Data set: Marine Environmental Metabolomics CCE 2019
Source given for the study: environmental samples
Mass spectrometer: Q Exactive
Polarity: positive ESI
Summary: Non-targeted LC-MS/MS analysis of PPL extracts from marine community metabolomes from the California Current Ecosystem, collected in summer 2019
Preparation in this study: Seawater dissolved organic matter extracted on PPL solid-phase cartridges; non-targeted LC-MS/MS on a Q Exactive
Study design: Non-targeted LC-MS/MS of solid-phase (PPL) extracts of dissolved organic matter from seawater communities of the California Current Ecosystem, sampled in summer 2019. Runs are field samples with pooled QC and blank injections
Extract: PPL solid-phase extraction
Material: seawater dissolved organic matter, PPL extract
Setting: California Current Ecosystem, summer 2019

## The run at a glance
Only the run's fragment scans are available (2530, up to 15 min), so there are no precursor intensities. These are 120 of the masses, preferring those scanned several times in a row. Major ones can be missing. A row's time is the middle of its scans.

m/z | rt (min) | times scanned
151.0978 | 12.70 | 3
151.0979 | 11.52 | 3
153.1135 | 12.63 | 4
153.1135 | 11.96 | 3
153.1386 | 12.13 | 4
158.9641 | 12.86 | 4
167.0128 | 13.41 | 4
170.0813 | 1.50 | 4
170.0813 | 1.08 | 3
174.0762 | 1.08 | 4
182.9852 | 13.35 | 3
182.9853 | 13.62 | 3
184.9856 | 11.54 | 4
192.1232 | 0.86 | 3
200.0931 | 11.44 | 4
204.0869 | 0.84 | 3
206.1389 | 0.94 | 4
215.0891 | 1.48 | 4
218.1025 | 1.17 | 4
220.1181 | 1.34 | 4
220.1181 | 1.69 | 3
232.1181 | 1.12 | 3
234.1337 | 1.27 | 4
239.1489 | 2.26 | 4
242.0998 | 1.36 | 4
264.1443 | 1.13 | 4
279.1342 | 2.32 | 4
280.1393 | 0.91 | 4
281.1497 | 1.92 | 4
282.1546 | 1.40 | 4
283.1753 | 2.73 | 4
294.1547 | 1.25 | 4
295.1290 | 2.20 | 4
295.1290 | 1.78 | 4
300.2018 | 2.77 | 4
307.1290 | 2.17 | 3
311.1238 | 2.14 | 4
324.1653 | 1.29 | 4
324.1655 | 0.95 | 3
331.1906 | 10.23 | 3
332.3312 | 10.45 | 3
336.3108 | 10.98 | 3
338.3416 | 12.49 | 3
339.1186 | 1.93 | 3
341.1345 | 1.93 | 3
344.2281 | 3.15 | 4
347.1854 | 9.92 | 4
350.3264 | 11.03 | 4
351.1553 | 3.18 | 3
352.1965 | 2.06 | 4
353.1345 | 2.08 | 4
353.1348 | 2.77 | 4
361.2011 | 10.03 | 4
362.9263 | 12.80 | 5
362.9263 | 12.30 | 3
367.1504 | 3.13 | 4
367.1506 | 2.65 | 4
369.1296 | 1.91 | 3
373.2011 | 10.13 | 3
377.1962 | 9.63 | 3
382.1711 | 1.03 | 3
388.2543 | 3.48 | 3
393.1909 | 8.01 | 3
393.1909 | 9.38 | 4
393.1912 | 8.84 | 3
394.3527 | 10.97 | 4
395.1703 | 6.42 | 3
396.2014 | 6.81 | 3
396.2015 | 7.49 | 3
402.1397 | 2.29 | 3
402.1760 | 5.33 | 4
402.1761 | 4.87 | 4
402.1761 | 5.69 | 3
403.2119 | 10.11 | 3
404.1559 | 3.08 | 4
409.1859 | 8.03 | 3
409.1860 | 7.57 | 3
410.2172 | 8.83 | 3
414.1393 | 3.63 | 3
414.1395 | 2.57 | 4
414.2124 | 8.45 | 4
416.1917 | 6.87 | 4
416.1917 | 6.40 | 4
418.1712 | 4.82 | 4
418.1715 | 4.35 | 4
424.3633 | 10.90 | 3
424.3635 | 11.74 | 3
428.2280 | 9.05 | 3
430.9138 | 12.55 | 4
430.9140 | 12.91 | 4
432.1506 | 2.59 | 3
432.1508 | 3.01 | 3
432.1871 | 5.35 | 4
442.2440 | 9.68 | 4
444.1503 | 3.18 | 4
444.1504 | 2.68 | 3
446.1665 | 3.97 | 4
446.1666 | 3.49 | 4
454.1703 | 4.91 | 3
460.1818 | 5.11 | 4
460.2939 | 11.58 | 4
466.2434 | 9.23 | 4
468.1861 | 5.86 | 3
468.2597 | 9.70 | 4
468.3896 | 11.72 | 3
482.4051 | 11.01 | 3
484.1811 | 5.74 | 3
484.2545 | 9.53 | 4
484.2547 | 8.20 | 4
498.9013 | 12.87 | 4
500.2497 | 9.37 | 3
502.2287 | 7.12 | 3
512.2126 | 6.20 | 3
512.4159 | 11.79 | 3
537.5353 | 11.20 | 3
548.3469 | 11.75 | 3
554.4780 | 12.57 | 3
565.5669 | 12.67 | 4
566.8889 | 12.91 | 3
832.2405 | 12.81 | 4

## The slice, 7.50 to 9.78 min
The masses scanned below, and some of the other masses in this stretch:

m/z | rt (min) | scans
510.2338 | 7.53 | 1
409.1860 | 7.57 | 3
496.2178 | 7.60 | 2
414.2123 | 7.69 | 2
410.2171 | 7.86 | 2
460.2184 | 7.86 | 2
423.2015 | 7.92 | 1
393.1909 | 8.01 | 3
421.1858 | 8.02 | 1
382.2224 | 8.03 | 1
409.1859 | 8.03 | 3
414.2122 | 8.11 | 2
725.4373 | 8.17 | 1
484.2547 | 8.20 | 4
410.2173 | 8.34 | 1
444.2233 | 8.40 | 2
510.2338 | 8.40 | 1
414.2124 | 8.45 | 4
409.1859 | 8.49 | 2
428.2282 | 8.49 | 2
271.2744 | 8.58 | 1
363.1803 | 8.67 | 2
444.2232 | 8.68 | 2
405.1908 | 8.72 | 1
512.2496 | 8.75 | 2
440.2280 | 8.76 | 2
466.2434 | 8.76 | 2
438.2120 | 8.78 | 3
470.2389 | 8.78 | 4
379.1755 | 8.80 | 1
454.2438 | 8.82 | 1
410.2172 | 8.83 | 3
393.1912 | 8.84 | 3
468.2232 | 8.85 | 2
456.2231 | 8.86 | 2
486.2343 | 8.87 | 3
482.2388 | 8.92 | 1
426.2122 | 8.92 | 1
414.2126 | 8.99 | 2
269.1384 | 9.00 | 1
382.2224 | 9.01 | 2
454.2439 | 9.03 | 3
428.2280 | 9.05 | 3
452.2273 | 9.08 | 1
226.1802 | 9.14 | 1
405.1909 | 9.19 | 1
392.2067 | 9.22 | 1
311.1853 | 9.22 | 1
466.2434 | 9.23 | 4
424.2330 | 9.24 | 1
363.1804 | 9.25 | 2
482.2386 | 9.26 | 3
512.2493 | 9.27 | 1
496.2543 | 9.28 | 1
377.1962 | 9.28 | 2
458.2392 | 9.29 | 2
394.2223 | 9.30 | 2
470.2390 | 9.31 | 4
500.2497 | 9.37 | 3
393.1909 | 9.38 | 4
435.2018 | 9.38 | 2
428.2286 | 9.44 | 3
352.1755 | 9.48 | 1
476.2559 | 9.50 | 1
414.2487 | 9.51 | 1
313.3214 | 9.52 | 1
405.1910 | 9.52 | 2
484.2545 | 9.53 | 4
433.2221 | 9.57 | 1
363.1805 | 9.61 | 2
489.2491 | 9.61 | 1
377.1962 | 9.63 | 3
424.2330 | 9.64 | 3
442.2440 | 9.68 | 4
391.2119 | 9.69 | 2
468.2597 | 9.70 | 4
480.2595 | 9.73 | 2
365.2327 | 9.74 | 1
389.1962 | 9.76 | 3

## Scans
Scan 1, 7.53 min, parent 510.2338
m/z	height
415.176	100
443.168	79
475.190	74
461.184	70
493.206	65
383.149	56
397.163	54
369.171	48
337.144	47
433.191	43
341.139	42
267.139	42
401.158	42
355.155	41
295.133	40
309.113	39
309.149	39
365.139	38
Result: Likely formula C25H32O10 ([M+NH4]+, ion C25H36NO10+).
Peak assignments: 267.139 C18H19O2+; 365.139 C22H21O5+; 369.171 C22H25O5+; 383.149 C22H23O6+; 415.176 C23H27O7+

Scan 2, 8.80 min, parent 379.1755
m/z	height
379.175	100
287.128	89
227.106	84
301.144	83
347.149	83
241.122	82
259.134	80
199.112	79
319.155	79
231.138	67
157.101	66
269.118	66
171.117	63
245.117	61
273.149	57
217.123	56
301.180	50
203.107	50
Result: Likely formula C20H26O7 ([M+H]+, ion C20H27O7+).
Peak assignments: 157.101 C12H13+; 171.117 C13H15+; 199.112 C14H15O+; 203.107 C13H15O2+; 217.123 C14H17O2+; 231.138 C15H19O2+; 241.122 C16H17O2+; 259.134 C16H19O3+; 269.118 C17H17O3+; 273.149 C17H21O3+; 287.128 C17H19O4+ (loss of C3H8O3); 301.144 C18H21O4+ (loss of C2H6O3); 301.180 C19H25O3+ (loss of CH2O4); 319.155 C18H23O5+ (loss of C2H4O2); 347.149 C19H23O6+ (loss of CH4O); 379.175 C20H27O7+ (precursor)

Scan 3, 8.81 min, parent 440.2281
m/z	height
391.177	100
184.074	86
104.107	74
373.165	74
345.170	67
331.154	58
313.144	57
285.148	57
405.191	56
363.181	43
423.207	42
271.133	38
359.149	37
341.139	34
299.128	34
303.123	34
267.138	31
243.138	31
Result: Formula candidates: C22H34NO8+, score 0.57. Under C22H34NO8+: assigned product ions: 391.177 C21H27O7+, 373.165 C21H25O6+, 363.181 C20H27O6+, 359.149 C20H23O6+, 345.170 C20H25O5+, 341.139 C20H21O5+, 331.154 C19H23O5+, 313.144 C19H21O4+, 243.138 C16H19O2+. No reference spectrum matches.

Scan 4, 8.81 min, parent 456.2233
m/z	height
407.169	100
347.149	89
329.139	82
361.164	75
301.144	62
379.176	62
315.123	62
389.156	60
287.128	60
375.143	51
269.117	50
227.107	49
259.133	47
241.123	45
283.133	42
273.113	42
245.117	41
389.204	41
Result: Likely formula C22H30O9 ([M+NH4]+, ion C22H34NO9+).

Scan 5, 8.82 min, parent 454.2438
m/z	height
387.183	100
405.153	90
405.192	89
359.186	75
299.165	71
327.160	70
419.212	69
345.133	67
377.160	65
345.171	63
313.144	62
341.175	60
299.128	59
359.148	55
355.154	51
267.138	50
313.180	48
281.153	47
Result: Likely formula C23H32O8 ([M+NH4]+, ion C23H36NO8+).

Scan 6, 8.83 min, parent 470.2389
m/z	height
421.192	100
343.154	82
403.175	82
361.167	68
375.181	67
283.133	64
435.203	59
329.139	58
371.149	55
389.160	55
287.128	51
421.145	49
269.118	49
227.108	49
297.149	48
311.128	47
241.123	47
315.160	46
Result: Composition C23H36NO9+; not identified further.

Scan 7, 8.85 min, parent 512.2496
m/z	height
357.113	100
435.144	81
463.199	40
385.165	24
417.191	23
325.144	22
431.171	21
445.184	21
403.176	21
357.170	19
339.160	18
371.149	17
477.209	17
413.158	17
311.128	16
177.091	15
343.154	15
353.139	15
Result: Ion formula probably C25H38NO10+. This scan alone may not settle the call.

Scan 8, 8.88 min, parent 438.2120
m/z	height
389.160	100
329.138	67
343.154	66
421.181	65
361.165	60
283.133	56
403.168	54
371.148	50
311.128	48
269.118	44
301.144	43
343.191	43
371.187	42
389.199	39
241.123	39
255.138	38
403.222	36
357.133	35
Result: Likely formula C22H28O8 ([M+NH4]+, ion C22H32NO8+).

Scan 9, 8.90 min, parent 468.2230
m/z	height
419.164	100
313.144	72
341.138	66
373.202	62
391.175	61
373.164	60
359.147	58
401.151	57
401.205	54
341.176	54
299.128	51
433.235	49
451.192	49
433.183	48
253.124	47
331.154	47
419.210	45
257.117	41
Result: Composition C23H34NO9+; not identified further.

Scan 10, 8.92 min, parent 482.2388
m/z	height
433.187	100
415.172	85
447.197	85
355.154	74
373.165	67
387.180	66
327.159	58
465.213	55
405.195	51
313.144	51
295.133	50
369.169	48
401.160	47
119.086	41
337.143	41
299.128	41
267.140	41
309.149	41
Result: Likely formula C24H32O9 ([M+NH4]+, ion C24H36NO9+).

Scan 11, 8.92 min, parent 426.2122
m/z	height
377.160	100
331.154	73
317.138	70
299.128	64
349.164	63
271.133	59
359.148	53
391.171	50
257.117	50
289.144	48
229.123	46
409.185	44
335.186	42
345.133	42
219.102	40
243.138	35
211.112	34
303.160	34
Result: Likely formula C21H28O8 ([M+NH4]+, ion C21H32NO8+).

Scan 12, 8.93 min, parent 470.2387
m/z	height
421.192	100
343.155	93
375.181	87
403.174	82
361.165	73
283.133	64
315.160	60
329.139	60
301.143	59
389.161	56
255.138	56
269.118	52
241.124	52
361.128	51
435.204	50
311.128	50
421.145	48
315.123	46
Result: Likely formula C23H32O9 ([M+NH4]+, ion C23H36NO9+).
Peak assignments: 241.124 C16H17O2+; 255.138 C17H19O2+; 343.155 C20H23O5+; 361.165 C20H25O6+; 375.181 C21H27O6+; 389.161 C21H25O7+; 435.204 C23H31O8+ (loss of H2O + NH3)

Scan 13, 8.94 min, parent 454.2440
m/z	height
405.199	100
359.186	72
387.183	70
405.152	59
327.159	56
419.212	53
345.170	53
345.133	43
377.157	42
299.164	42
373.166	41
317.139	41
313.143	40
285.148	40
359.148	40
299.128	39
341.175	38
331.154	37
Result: Likely formula C23H32O8 ([M+NH4]+, ion C23H36NO8+).

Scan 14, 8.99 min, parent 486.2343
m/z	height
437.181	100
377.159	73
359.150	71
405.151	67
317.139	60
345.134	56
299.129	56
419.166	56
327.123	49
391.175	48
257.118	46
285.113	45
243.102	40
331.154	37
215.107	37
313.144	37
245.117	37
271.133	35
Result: Likely formula C23H32O10 ([M+NH4]+, ion C23H36NO10+).

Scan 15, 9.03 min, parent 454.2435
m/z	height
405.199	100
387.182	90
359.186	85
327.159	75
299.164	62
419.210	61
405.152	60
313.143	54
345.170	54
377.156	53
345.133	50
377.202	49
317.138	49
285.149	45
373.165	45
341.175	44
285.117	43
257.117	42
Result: Likely formula C23H32O8 ([M+NH4]+, ion C23H36NO8+).

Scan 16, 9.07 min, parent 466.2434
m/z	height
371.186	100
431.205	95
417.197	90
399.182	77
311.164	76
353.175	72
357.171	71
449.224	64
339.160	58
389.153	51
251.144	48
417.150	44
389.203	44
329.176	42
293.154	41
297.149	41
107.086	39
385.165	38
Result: Likely formula C24H32O8 ([M+NH4]+, ion C24H36NO8+).

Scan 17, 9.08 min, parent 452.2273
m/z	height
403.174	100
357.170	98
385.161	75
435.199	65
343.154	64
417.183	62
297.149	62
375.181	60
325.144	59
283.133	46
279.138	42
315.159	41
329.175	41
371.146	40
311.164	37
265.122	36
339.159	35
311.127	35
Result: Likely formula C23H30O8 ([M+NH4]+, ion C23H34NO8+).

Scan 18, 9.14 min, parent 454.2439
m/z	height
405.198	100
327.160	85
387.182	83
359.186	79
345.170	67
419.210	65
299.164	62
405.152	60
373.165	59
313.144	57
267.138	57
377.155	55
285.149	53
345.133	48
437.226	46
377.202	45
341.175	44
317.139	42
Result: Likely formula C23H32O8 ([M+NH4]+, ion C23H36NO8+).

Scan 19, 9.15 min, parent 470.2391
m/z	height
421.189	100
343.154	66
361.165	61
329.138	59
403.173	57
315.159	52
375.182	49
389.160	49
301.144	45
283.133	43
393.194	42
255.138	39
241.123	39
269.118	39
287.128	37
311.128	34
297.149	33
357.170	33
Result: Likely formula C23H32O9 ([M+NH4]+, ion C23H36NO9+).

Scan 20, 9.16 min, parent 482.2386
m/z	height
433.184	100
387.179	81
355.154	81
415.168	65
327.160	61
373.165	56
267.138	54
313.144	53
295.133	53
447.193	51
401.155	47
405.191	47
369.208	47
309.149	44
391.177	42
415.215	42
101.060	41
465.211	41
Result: Likely formula C24H32O9 ([M+NH4]+, ion C24H36NO9+).

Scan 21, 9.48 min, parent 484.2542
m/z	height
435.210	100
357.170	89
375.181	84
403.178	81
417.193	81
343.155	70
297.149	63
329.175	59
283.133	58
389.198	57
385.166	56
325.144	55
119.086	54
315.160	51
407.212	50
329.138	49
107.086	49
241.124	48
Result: Likely formula C24H34O9 ([M+NH4]+, ion C24H38NO9+).
Peak assignments: 107.086 C8H11+; 119.086 C9H11+; 241.124 C16H17O2+; 357.170 C21H25O5+; 375.181 C21H27O6+; 385.166 C22H25O6+; 389.198 C22H29O6+; 403.178 C22H27O7+; 417.193 C23H29O7+

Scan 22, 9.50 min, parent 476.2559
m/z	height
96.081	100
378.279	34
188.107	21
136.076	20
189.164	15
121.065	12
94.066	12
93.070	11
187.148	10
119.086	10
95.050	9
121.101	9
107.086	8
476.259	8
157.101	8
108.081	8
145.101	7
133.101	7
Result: Losses from the precursor: H3PO4 to 378.279. By mass alone: 157.101 C12H13+, 145.101 C11H13+, 136.076 C8H10NO+, 133.101 C10H13+, 121.101 C9H13+, 121.065 C8H9O+, 119.086 C9H11+, 108.081 C7H10N+, 107.086 C8H11+, 96.081 C6H10N+, 95.050 C6H7O+, 94.066 C6H8N+, 93.070 C7H9+. Often a marker: 136.076 (tyrosine immonium); isomers are possible. Formula candidates: C26H39NO5P+, score 0.34. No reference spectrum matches.

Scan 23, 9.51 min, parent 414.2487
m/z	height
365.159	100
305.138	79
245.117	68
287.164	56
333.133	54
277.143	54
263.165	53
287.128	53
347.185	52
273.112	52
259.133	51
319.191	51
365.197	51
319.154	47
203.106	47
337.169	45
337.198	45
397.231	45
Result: Likely formula C21H32O7 ([M+NH4]+, ion C21H36NO7+).

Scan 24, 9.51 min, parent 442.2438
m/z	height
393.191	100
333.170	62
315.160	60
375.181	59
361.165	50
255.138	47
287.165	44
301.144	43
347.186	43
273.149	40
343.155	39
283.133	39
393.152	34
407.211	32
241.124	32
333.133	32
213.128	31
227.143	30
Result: Likely formula C22H32O8 ([M+NH4]+, ion C22H36NO8+).

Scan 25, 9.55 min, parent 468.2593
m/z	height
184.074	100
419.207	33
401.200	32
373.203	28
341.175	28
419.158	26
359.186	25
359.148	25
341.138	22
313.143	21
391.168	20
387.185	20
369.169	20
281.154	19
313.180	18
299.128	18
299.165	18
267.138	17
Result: No formula scored well. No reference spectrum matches.

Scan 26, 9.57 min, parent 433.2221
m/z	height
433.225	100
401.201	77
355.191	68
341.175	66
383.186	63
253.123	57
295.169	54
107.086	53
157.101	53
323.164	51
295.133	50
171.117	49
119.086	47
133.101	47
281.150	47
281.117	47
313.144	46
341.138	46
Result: Ion formula probably C24H33O7+.
Peak assignments: 107.086 C8H11+; 119.086 C9H11+; 133.101 C10H13+; 157.101 C12H13+; 171.117 C13H15+; 253.123 C17H17O2+; 295.169 C20H23O2+; 313.144 C19H21O4+; 323.164 C21H23O3+; 341.175 C21H25O4+ (loss of C3H8O3); 355.191 C22H27O4+ (loss of C2H6O3); 383.186 C23H27O5+; 433.225 C24H33O7+ (precursor)

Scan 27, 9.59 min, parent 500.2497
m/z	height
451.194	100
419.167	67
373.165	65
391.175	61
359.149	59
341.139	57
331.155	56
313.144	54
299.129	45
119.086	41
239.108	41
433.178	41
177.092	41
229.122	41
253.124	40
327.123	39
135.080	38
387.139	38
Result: Likely formula C24H34O10 ([M+NH4]+, ion C24H38NO10+).
Peak assignments: 119.086 C9H11+; 135.080 C9H11O+; 177.092 C11H13O2+; 229.122 C15H17O2+; 239.108 C16H15O2+; 253.124 C17H17O2+; 373.165 C21H25O6+

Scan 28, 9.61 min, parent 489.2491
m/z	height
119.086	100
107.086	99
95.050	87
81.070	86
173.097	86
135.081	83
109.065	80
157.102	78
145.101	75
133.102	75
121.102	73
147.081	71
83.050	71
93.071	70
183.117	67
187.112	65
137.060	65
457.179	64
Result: Ion formula probably C27H37O8+.
Peak assignments: 81.070 C6H9+; 83.050 C5H7O+; 93.071 C7H9+; 95.050 C6H7O+; 107.086 C8H11+; 109.065 C7H9O+; 119.086 C9H11+; 121.102 C9H13+; 133.102 C10H13+; 135.081 C9H11O+; 137.060 C8H9O2+; 145.101 C11H13+; 147.081 C10H11O+; 157.102 C12H13+; 173.097 C12H13O+; 183.117 C14H15+; 187.112 C13H15O+

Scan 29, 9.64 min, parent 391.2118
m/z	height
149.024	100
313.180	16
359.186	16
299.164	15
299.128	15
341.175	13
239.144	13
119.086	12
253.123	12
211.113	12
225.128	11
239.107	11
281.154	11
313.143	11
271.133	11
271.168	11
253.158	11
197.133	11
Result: Likely formula C22H30O6 ([M+H]+, ion C22H31O6+).
Peak assignments: 119.086 C9H11+; 149.024 C8H5O3+; 197.133 C15H17+; 211.113 C15H15O+; 225.128 C16H17O+; 239.144 C17H19O+; 271.133 C17H19O3+; 299.164 C19H23O3+ (loss of C3H8O3); 313.180 C20H25O3+ (loss of C2H6O3); 341.175 C21H25O4+; 359.186 C21H27O5+ (loss of CH4O)

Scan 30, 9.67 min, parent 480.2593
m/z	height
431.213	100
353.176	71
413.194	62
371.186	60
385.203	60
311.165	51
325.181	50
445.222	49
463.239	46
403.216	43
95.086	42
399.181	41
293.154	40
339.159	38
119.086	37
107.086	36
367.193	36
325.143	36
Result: Likely formula C25H34O8 ([M+NH4]+, ion C25H38NO8+).
Peak assignments: 95.086 C7H11+; 107.086 C8H11+; 119.086 C9H11+; 353.176 C22H25O4+; 371.186 C22H27O5+; 385.203 C23H29O5+; 399.181 C23H27O6+; 445.222 C25H33O7+ (loss of H2O + NH3)

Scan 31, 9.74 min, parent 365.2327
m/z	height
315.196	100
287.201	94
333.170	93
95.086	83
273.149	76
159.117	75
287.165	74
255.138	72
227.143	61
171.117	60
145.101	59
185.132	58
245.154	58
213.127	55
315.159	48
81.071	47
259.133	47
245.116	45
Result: Likely formula C21H32O5 ([M+H]+, ion C21H33O5+).
Peak assignments: 81.071 C6H9+; 95.086 C7H11+; 145.101 C11H13+; 159.117 C12H15+; 171.117 C13H15+; 185.132 C14H17+; 245.154 C16H21O2+; 287.165 C18H23O3+; 287.201 C19H27O2+ (loss of C2H6O3); 315.196 C20H27O3+

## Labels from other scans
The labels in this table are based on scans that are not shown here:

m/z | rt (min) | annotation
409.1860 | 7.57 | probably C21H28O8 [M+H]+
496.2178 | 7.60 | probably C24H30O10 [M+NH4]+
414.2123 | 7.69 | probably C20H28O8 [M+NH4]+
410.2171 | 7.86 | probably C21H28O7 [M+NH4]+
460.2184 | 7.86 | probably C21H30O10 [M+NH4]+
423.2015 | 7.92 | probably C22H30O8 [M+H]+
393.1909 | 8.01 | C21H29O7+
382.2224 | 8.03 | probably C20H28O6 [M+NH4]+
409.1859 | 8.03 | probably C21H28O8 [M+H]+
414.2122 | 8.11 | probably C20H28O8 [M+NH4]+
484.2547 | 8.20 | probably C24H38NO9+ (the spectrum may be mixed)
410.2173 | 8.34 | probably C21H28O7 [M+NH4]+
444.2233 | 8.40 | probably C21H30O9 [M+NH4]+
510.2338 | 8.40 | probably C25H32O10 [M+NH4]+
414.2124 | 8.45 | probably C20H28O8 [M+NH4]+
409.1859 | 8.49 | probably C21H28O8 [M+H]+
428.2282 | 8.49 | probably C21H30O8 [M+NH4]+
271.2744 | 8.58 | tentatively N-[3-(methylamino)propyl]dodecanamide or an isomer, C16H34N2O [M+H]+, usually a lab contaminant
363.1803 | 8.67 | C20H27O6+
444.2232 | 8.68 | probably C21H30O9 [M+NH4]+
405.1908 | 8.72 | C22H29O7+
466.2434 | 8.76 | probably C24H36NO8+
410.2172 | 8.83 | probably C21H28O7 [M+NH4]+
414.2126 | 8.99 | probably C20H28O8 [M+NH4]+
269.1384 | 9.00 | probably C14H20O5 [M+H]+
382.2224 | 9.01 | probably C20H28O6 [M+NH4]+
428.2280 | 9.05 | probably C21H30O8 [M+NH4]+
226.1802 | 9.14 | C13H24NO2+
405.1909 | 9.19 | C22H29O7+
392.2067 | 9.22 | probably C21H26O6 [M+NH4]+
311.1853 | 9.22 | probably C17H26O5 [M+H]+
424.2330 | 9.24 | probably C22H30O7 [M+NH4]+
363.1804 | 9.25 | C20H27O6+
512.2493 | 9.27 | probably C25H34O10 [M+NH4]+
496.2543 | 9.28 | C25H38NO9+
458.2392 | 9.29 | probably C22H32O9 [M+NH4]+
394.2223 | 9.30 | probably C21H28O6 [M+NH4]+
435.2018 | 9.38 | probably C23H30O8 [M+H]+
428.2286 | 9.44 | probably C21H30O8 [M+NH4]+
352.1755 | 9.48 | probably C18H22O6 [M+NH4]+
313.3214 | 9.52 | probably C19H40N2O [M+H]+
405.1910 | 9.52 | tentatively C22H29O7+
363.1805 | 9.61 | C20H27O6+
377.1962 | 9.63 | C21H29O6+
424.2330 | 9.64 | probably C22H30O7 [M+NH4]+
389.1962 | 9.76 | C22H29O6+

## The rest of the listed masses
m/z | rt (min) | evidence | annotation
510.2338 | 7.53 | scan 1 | probably C25H32O10 [M+NH4]+
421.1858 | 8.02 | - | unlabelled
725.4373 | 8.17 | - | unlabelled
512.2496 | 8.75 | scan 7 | tentatively C25H38NO10+
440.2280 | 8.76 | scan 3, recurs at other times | unlabelled (perhaps background, or a peak's tail)
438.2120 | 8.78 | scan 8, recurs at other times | probably C22H28O8 [M+NH4]+ (perhaps background, or a peak's tail)
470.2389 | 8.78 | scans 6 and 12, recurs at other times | probably C23H32O9 [M+NH4]+ (perhaps background, or a peak's tail)
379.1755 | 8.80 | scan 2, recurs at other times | probably C20H26O7 [M+H]+ (perhaps background, or a peak's tail)
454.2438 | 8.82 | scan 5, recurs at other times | probably C23H32O8 [M+NH4]+ (perhaps background, or a peak's tail)
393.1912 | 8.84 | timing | probably [M+H]+ of the molecule that gives 410.2172 (C21H28O7)
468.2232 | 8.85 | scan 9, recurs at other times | probably C23H34NO9+ (perhaps background, or a peak's tail)
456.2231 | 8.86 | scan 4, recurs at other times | probably C22H30O9 [M+NH4]+ (perhaps background, or a peak's tail)
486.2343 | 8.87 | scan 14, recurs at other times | probably C23H32O10 [M+NH4]+ (perhaps background, or a peak's tail)
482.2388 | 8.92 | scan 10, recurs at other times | probably C24H32O9 [M+NH4]+ (perhaps background, or a peak's tail)
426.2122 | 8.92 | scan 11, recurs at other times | probably C21H28O8 [M+NH4]+ (perhaps background, or a peak's tail)
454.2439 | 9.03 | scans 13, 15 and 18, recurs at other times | probably C23H32O8 [M+NH4]+ (perhaps background, or a peak's tail)
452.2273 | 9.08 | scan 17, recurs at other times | probably C23H30O8 [M+NH4]+ (perhaps background, or a peak's tail)
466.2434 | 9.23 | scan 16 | probably C24H32O8 [M+NH4]+
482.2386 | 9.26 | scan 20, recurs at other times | probably C24H32O9 [M+NH4]+ (perhaps background, or a peak's tail)
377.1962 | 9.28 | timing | probably [M+H]+ of the molecule that gives 394.2223 (C21H28O6)
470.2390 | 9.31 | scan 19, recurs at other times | probably C23H32O9 [M+NH4]+ (perhaps background, or a peak's tail)
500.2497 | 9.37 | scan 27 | probably C24H34O10 [M+NH4]+
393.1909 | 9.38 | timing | probably [M+H-H2O]+ of the molecule that gives 428.2286 (C21H30O8)
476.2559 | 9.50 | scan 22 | unlabelled
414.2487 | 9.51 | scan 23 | probably C21H32O7 [M+NH4]+
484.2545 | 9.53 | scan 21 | probably C24H34O9 [M+NH4]+
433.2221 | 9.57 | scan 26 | tentatively C24H33O7+
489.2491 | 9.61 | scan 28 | tentatively C27H37O8+
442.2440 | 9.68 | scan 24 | probably C22H32O8 [M+NH4]+
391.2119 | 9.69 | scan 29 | probably C22H30O6 [M+H]+
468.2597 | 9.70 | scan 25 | unlabelled
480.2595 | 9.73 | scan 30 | probably C25H34O8 [M+NH4]+
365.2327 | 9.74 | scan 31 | probably C21H32O5 [M+H]+

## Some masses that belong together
- At 8.83 min, 2 masses probably come from one molecule, C21H28O7: 410.2172 [M+NH4]+ and 393.1912 [M+H]+.
- At 9.30 min, 2 masses probably come from one molecule, C21H28O6: 394.2223 [M+NH4]+ and 377.1962 [M+H]+.
- At 9.44 min, 2 masses probably come from one molecule, C21H30O8: 428.2286 [M+NH4]+ and 393.1909 [M+H-H2O]+.